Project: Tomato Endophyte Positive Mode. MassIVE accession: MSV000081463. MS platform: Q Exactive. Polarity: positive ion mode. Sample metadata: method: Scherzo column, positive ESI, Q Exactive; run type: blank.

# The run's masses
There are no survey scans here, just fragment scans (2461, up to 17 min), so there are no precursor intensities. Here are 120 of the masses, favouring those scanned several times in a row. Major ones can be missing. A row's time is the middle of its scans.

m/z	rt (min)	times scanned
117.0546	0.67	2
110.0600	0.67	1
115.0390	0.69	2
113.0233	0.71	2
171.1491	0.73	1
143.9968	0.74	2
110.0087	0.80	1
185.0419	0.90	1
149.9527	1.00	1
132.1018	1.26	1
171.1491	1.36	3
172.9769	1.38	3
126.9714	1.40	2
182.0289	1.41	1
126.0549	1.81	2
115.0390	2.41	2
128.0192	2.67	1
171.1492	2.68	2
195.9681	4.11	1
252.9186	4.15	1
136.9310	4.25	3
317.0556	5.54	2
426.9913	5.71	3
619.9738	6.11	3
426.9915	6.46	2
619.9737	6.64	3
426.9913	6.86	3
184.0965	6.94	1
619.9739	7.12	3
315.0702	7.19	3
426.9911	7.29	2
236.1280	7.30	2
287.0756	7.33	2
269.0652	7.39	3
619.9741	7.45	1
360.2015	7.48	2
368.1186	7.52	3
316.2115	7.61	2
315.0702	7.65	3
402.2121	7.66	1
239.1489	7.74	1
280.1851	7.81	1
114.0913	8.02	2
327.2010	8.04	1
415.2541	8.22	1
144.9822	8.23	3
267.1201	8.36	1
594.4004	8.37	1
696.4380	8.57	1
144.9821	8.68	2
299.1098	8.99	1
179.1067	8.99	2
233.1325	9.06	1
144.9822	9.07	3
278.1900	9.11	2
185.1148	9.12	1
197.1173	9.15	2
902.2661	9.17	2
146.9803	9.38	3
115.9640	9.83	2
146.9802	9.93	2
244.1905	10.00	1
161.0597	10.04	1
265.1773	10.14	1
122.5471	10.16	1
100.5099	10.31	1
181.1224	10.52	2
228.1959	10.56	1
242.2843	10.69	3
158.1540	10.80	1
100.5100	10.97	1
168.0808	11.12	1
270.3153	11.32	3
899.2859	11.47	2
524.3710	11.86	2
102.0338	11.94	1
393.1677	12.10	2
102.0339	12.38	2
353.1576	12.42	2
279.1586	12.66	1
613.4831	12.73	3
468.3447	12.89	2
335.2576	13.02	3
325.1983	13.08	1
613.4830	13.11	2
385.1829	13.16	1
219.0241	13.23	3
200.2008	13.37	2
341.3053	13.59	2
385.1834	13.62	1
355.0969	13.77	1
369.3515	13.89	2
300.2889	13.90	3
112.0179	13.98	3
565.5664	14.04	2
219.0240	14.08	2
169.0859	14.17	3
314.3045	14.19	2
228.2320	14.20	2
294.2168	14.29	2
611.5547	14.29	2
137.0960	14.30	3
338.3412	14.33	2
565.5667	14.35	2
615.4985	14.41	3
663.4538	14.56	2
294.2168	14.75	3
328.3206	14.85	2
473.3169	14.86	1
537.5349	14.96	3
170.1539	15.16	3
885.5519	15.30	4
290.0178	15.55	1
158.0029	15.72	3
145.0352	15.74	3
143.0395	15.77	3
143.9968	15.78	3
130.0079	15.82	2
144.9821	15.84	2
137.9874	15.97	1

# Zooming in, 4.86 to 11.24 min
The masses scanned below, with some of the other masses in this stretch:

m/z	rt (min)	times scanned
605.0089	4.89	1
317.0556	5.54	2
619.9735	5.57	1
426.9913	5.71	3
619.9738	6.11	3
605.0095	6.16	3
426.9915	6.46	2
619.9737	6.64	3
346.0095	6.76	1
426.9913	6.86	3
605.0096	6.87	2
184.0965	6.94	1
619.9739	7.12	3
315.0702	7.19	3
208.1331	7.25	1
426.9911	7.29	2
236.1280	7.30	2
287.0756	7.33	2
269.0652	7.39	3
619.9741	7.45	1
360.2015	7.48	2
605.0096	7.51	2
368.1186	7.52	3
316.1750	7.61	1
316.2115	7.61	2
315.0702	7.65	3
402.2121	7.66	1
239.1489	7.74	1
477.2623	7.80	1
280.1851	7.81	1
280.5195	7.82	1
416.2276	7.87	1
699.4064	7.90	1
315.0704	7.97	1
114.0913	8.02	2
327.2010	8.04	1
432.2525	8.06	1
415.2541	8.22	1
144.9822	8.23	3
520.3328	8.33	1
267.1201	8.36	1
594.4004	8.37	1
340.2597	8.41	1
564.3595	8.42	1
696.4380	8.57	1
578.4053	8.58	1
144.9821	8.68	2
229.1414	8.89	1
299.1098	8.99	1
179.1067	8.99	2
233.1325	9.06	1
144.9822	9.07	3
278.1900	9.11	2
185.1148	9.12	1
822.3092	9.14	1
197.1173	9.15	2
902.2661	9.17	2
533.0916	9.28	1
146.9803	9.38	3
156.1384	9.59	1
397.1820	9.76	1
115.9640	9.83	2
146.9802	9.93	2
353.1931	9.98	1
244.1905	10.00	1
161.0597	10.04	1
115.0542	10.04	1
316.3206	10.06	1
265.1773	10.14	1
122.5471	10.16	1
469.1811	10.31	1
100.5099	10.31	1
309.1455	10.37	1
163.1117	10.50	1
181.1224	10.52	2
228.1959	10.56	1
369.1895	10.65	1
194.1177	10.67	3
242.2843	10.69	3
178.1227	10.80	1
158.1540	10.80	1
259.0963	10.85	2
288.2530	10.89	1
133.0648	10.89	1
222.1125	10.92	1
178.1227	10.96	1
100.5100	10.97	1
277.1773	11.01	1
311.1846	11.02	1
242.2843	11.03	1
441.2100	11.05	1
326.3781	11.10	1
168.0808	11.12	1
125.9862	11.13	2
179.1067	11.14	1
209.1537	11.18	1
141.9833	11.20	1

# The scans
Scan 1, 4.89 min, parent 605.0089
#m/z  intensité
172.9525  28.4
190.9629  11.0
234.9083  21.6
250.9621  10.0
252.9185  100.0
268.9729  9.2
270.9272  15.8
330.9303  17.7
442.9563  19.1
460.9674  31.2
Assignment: Likely inorganic or metal-containing ion.

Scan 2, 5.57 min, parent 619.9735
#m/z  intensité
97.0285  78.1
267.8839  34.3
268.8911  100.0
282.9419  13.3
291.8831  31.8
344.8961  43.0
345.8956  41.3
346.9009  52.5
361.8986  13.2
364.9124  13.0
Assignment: Likely inorganic or metal-containing ion.

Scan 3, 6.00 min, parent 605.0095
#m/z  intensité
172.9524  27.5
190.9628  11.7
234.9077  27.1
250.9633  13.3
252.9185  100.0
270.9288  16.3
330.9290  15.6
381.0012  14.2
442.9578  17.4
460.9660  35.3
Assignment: Likely inorganic or metal-containing ion.

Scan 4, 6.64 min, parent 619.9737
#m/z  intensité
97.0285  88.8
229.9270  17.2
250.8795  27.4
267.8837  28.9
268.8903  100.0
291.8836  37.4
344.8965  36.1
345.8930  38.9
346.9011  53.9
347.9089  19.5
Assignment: Likely inorganic or metal-containing ion.

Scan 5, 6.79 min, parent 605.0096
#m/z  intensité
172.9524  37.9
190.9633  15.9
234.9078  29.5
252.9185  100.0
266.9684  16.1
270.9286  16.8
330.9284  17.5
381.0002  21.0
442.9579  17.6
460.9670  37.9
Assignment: Likely inorganic or metal-containing ion.

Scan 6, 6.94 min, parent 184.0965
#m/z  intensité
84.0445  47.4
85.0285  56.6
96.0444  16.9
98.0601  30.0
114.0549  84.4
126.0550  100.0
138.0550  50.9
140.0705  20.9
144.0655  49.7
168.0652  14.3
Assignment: Ion formula probably C9H14NO3+.
Annotated peaks:
  84.0445 C4H6NO+
  85.0285 C4H5O2+
  96.0444 C5H6NO+
  98.0601 C5H8NO+
  114.0549 C5H8NO2+
  126.0550 C6H8NO2+
  138.0550 C7H8NO2+
  140.0705 C7H10NO2+
  144.0655 C6H10NO3+
  168.0652 C8H10NO3+

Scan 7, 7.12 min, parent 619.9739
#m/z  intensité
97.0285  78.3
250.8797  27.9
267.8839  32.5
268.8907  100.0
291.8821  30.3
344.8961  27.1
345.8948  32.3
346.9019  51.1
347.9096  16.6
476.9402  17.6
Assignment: Likely inorganic or metal-containing ion.

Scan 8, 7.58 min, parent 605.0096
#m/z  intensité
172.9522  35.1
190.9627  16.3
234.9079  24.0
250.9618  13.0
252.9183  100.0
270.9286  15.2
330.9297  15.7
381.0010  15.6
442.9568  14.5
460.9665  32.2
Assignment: Likely inorganic or metal-containing ion.

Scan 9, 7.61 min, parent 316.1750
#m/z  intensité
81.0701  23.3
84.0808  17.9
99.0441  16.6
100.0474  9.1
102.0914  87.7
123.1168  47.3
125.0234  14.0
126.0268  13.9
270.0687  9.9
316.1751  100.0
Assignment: Ion formula probably C15H26NO6+. This spectrum alone may not be enough to confirm it.
Annotated peaks:
  81.0701 C6H9+
  99.0441 C5H7O2+
  123.1168 C9H15+
  125.0234 C6H5O3+
  316.1751 C15H26NO6+ precursor

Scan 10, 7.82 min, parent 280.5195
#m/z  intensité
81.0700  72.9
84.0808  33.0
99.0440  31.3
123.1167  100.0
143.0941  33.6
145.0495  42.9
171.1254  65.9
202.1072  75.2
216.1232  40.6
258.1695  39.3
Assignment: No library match. No confident formula.

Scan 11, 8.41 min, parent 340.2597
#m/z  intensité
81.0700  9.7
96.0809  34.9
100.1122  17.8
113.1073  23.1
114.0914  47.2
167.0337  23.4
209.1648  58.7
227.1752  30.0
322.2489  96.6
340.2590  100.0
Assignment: [M+H]+ of C18H33N3O3, probably O=C1CCCCCNC(=O)CCCCCNC(=O)CCCCCN1.
Candidates for C18H33N3O3 [M+H]+, with the chance of each:
  O=C1CCCCCNC(=O)CCCCCNC(=O)CCCCCN1 0.73
  none of these 0.27
Annotated peaks:
  81.0700 C6H9+
  96.0809 C6H10N+
  100.1122 C6H14N+
  113.1073 C6H13N2+
  114.0914 C6H12NO+
  209.1648 C12H21N2O+
  227.1752 C12H23N2O2+
  322.2489 C18H32N3O2+
  340.2590 C18H34N3O3+ precursor

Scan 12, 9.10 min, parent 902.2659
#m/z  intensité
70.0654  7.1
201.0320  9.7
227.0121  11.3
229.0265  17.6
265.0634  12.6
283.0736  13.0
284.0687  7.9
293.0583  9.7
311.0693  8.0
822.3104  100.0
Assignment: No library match. No confident formula. Neutral losses: SO3 to 822.3104. Fragments with one fitting formula: 70.0654 C4H8N+.

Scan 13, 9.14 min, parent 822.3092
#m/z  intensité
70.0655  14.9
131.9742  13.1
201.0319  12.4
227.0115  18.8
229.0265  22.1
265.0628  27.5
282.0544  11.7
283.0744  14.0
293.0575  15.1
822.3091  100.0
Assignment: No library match. No confident formula. Fragments with one fitting formula: 70.0655 C4H8N+.

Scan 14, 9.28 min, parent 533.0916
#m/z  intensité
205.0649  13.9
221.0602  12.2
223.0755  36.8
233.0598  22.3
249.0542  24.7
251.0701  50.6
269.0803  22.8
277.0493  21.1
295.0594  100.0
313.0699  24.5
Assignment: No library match. Candidate ion formulas, none certain: C24H21O14+, score 0.85; C24H26BrN2O7+, score 0.09. If C24H21O14+: peaks explained: 313.0699 C17H13O6+, 295.0594 C17H11O5+, 277.0493 C17H9O4+, 269.0803 C16H13O4+, 251.0701 C16H11O3+, 249.0542 C16H9O3+, 233.0598 C16H9O2+, 223.0755 C15H11O2+, 221.0602 C15H9O2+, 205.0649 C15H9O+.

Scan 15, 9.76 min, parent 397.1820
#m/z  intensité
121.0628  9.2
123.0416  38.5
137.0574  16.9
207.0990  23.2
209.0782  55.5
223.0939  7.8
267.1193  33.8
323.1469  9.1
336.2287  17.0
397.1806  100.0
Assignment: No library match. No confident formula.

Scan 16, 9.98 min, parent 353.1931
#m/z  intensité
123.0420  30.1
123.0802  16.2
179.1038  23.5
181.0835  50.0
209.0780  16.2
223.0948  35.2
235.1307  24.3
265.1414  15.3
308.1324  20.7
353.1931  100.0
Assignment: Ion C17H30NaO6+, likely [M+Na]+ of C17H30O6; structure open.
Annotated peaks:
  123.0420 C5H8NaO2+
  123.0802 C8H11O+
  179.1038 C9H16NaO2+
  181.0835 C8H14NaO3+
  209.0780 C9H14NaO4+
  223.0948 C10H16NaO4+
  235.1307 C12H20NaO3+
  265.1414 C13H22NaO4+
  353.1931 C17H30NaO6+ precursor

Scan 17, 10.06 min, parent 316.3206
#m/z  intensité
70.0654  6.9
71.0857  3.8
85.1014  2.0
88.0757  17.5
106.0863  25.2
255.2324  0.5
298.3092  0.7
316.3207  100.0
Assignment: Composition C19H42NO2+; not identified further.
Annotated peaks:
  71.0857 C5H11+
  85.1014 C6H13+
  316.3207 C19H42NO2+ precursor

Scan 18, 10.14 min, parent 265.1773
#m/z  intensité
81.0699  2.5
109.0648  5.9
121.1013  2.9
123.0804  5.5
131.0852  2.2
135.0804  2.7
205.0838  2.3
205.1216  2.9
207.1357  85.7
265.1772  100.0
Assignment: Composition C14H26NaO3+; not identified further.
Annotated peaks:
  109.0648 C7H9O+
  123.0804 C8H11O+
  207.1357 C11H20NaO2+
  265.1772 C14H26NaO3+ precursor

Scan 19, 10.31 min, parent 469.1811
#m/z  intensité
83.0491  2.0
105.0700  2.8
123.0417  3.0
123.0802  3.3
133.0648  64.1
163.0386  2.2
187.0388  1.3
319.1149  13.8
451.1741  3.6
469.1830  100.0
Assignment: Ion formula probably C24H30NaO8+.
Annotated peaks:
  105.0700 C8H9+
  123.0417 C5H8NaO2+
  123.0802 C8H11O+
  133.0648 C9H9O+
  319.1149 C15H20NaO6+
  451.1741 C24H28NaO7+
  469.1830 C24H30NaO8+ precursor

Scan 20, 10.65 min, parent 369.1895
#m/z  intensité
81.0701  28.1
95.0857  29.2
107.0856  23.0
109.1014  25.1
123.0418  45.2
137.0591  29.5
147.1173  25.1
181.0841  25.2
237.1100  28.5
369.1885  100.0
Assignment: Ion formula probably C17H30NaO7+.
Annotated peaks:
  81.0701 C6H9+
  95.0857 C7H11+
  107.0856 C8H11+
  109.1014 C8H13+
  123.0418 C5H8NaO2+
  137.0591 C8H9O2+
  147.1173 C11H15+
  181.0841 C8H14NaO3+
  237.1100 C11H18NaO4+
  369.1885 C17H30NaO7+ precursor

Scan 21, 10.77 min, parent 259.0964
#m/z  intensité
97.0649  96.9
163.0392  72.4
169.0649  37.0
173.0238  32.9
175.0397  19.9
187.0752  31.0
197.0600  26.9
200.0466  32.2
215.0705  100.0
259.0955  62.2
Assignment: Composition C15H15O4+; not identified further.
Annotated peaks:
  97.0649 C6H9O+
  163.0392 C9H7O3+
  169.0649 C12H9O+
  175.0397 C10H7O3+
  187.0752 C12H11O2+
  197.0600 C13H9O2+
  200.0466 C12H8O3+•
  215.0705 C13H11O3+
  259.0955 C15H15O4+ precursor

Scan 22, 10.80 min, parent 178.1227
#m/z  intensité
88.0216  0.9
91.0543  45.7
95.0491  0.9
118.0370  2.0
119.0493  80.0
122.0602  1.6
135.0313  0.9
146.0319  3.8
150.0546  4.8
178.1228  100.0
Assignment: Composition C11H16NO+; not identified further.
Candidates for C11H16NO [M]+, with the chance of each:
  [(E)-2-(4-hydroxyphenyl)ethenyl]-trimethylazanium, C[N+](C)(C)C=Cc1ccc(O)cc1 0.12
  trimethyl(phenacyl)azanium, C[N+](C)(C)CC(=O)c1ccccc1 0.10
  trimethyl-(4-methylbenzoyl)azanium, Cc1ccc(C(=O)[N+](C)(C)C)cc1 0.06
  (2-formylphenyl)methyl-trimethylazanium, C[N+](C)(C)Cc1ccccc1C=O 0.05
  none of these 0.67
Annotated peaks:
  91.0543 C7H7+
  119.0493 C8H7O+
  178.1228 C11H16NO+ precursor

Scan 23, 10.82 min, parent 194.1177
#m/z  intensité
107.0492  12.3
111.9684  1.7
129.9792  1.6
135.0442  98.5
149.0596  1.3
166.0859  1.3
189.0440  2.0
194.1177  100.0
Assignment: Composition C11H16NO2+; not identified further.
Annotated peaks:
  107.0492 C7H7O+
  135.0442 C8H7O2+
  194.1177 C11H16NO2+ precursor

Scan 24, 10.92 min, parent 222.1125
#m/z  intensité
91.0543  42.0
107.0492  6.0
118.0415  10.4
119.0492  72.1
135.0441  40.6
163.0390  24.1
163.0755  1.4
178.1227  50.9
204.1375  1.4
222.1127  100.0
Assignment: Composition C12H16NO3+; not identified further.
Annotated peaks:
  91.0543 C7H7+
  107.0492 C7H7O+
  118.0415 C8H6O+•
  119.0492 C8H7O+
  135.0441 C8H7O2+
  163.0390 C9H7O3+
  178.1227 C11H16NO+
  222.1127 C12H16NO3+ precursor

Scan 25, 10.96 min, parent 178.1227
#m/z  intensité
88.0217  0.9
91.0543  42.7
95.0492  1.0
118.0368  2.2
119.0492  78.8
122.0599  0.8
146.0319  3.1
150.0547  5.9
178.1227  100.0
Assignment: Composition C11H16NO+; not identified further.
Candidates for C11H16NO [M]+, with the chance of each:
  [(E)-2-(4-hydroxyphenyl)ethenyl]-trimethylazanium, C[N+](C)(C)C=Cc1ccc(O)cc1 0.12
  trimethyl(phenacyl)azanium, C[N+](C)(C)CC(=O)c1ccccc1 0.10
  trimethyl-(4-methylbenzoyl)azanium, Cc1ccc(C(=O)[N+](C)(C)C)cc1 0.06
  (2-formylphenyl)methyl-trimethylazanium, C[N+](C)(C)Cc1ccccc1C=O 0.05
  none of these 0.67
Annotated peaks:
  91.0543 C7H7+
  119.0492 C8H7O+
  178.1227 C11H16NO+ precursor

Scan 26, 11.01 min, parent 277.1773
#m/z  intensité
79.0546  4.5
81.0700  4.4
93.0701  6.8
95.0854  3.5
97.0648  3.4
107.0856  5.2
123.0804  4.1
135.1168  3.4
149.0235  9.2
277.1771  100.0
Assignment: Ion formula probably C15H26NaO3+. This scan alone may not settle the call.
Annotated peaks:
  79.0546 C6H7+
  81.0700 C6H9+
  93.0701 C7H9+
  95.0854 C7H11+
  97.0648 C6H9O+
  107.0856 C8H11+
  123.0804 C8H11O+
  135.1168 C10H15+
  277.1771 C15H26NaO3+ precursor

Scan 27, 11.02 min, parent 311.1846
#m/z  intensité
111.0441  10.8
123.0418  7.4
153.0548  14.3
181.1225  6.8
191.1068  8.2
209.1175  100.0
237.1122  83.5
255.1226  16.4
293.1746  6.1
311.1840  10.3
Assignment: Ion C17H27O5+, likely [M+H]+ of C17H26O5; structure open.
Annotated peaks:
  111.0441 C6H7O2+
  153.0548 C8H9O3+
  181.1225 C11H17O2+
  191.1068 C12H15O2+
  209.1175 C12H17O3+
  237.1122 C13H17O4+
  255.1226 C13H19O5+
  293.1746 C17H25O4+
  311.1840 C17H27O5+ precursor

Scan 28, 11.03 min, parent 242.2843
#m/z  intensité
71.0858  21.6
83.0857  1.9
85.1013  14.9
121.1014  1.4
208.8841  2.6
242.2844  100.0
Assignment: Composition C16H36N+; not identified further. Likely class: Organonitrogen compounds.
Annotated peaks:
  71.0858 C5H11+
  83.0857 C6H11+
  85.1013 C6H13+
  242.2844 C16H36N+ precursor

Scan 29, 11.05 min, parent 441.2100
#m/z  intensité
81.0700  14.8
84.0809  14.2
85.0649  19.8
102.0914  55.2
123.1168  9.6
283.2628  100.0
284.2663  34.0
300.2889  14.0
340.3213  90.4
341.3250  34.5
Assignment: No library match. No confident formula. Fragments with one fitting formula: 123.1168 C9H15+, 102.0914 C5H12NO+, 85.0649 C5H9O+, 84.0809 C5H10N+, 81.0700 C6H9+.

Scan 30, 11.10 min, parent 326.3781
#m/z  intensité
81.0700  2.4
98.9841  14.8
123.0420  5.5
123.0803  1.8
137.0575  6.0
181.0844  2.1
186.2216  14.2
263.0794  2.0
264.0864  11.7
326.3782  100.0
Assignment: Ion formula probably C22H48N+.

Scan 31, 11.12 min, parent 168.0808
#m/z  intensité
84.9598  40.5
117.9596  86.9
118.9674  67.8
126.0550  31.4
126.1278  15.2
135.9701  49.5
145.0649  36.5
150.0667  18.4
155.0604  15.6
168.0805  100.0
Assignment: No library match. No confident formula.

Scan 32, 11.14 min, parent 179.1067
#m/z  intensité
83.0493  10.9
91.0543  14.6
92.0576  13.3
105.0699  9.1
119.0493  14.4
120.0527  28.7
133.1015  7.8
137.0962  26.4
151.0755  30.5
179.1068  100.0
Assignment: Ion C11H15O2+, likely [M+H]+ of C11H14O2; structure open.
Annotated peaks:
  83.0493 C5H7O+
  91.0543 C7H7+
  105.0699 C8H9+
  119.0493 C8H7O+
  133.1015 C10H13+
  137.0962 C9H13O+
  151.0755 C9H11O2+
  179.1068 C11H15O2+ precursor

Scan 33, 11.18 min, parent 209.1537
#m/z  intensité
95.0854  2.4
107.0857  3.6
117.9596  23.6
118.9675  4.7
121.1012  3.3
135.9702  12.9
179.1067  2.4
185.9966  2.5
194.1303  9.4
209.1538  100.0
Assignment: Ion C13H21O2+, likely [M+H]+ of C13H20O2; structure open.

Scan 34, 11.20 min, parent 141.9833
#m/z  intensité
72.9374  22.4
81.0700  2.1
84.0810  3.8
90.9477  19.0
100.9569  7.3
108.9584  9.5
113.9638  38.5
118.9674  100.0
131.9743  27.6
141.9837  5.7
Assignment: Likely inorganic or metal-containing ion.

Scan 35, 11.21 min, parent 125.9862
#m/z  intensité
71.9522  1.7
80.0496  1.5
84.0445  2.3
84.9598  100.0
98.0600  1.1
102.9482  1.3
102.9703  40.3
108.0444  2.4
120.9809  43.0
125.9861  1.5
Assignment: Reads as calcium adduct ion (CaC3H4NO2+).

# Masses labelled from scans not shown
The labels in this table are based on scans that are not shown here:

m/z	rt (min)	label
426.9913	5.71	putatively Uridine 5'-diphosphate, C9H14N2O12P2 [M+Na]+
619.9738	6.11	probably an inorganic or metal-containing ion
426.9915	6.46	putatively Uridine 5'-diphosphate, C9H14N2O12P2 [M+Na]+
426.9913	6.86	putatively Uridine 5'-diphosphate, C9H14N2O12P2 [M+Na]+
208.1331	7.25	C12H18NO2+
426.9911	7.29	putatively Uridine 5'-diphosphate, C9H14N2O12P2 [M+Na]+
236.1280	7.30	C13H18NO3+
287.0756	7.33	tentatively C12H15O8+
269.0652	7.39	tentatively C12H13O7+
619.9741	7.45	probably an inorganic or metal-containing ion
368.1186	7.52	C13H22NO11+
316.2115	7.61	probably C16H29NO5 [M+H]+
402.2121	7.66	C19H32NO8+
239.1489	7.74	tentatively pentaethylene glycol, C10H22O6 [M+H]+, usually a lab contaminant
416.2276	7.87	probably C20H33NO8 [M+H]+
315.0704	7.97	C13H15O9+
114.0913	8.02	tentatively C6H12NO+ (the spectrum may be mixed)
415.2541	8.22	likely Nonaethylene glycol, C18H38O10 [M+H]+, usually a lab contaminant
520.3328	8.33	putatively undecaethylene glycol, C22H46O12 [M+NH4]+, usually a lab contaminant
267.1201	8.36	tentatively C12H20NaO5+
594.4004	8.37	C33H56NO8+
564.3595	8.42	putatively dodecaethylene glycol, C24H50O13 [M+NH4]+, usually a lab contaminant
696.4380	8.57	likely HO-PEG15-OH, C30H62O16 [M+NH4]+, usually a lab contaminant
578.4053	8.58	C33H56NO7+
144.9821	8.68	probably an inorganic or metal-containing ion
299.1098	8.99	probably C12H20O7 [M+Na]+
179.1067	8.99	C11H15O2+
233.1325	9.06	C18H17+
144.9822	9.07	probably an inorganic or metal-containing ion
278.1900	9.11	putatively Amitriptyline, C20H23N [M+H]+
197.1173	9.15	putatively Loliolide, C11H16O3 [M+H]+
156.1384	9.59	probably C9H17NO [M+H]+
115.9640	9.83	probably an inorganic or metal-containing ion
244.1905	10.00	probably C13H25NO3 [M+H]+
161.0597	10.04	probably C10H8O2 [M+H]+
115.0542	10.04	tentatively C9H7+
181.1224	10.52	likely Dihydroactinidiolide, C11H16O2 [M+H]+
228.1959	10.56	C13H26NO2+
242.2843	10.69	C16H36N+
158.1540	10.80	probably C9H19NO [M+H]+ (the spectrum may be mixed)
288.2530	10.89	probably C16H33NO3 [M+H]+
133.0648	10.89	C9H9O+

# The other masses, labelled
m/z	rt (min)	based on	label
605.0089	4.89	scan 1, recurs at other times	probably an inorganic or metal-containing ion (perhaps background, or a peak's tail)
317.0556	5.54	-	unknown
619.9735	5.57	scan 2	probably an inorganic or metal-containing ion
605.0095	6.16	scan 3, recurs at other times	probably an inorganic or metal-containing ion (perhaps background, or a peak's tail)
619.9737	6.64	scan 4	probably an inorganic or metal-containing ion
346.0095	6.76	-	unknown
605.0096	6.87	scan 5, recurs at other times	probably an inorganic or metal-containing ion (perhaps background, or a peak's tail)
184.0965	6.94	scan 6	tentatively C9H14NO3+
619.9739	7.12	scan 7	probably an inorganic or metal-containing ion
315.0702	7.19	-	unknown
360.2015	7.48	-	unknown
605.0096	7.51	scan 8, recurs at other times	probably an inorganic or metal-containing ion (perhaps background, or a peak's tail)
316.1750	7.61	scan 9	tentatively C15H26NO6+
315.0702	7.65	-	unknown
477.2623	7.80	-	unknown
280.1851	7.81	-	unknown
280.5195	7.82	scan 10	unknown
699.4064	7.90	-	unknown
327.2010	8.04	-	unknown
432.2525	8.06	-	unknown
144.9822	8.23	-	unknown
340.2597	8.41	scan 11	likely O=C1CCCCCNC(=O)CCCCCNC(=O)CCCCCN1, C18H33N3O3 [M+H]+, usually a lab contaminant
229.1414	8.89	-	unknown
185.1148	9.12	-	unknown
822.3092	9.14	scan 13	unknown
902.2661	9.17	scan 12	unknown
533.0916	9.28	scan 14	unknown
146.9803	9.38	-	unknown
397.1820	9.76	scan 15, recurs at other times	unknown (perhaps background, or a peak's tail)
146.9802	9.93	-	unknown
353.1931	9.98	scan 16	probably C17H30O6 [M+Na]+
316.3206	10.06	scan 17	C19H42NO2+
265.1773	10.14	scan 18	C14H26NaO3+
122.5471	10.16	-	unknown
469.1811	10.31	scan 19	tentatively C24H30NaO8+
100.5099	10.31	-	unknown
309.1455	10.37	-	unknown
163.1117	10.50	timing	probably [M+H-H2O]+ of the molecule that gives 181.1224 (likely Dihydroactinidiolide)
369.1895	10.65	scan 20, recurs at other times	tentatively C17H30NaO7+ (perhaps background, or a peak's tail)
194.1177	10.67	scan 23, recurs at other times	C11H16NO2+ (perhaps background, or a peak's tail)
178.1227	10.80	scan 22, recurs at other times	C11H16NO+ (perhaps background, or a peak's tail)
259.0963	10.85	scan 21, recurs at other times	C15H15O4+ (perhaps background, or a peak's tail)
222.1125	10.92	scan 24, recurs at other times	C12H16NO3+ (perhaps background, or a peak's tail)
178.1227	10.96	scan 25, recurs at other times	C11H16NO+ (perhaps background, or a peak's tail)
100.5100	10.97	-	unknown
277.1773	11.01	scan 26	tentatively C15H26NaO3+
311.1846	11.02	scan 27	probably C17H26O5 [M+H]+
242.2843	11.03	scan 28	C16H36N+
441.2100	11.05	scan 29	unknown
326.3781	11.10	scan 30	tentatively C22H48N+
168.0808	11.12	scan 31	unknown
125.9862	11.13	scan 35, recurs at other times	probably a calcium adduct ion (perhaps background, or a peak's tail)
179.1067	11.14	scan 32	probably C11H14O2 [M+H]+
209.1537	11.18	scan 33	probably C13H20O2 [M+H]+
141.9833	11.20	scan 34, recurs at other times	probably an inorganic or metal-containing ion (perhaps background, or a peak's tail)

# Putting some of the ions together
- At 10.52 min, 2 masses probably come from one molecule, likely Dihydroactinidiolide (C11H16O2): 181.1224 [M+H]+ and 163.1117 [M+H-H2O]+.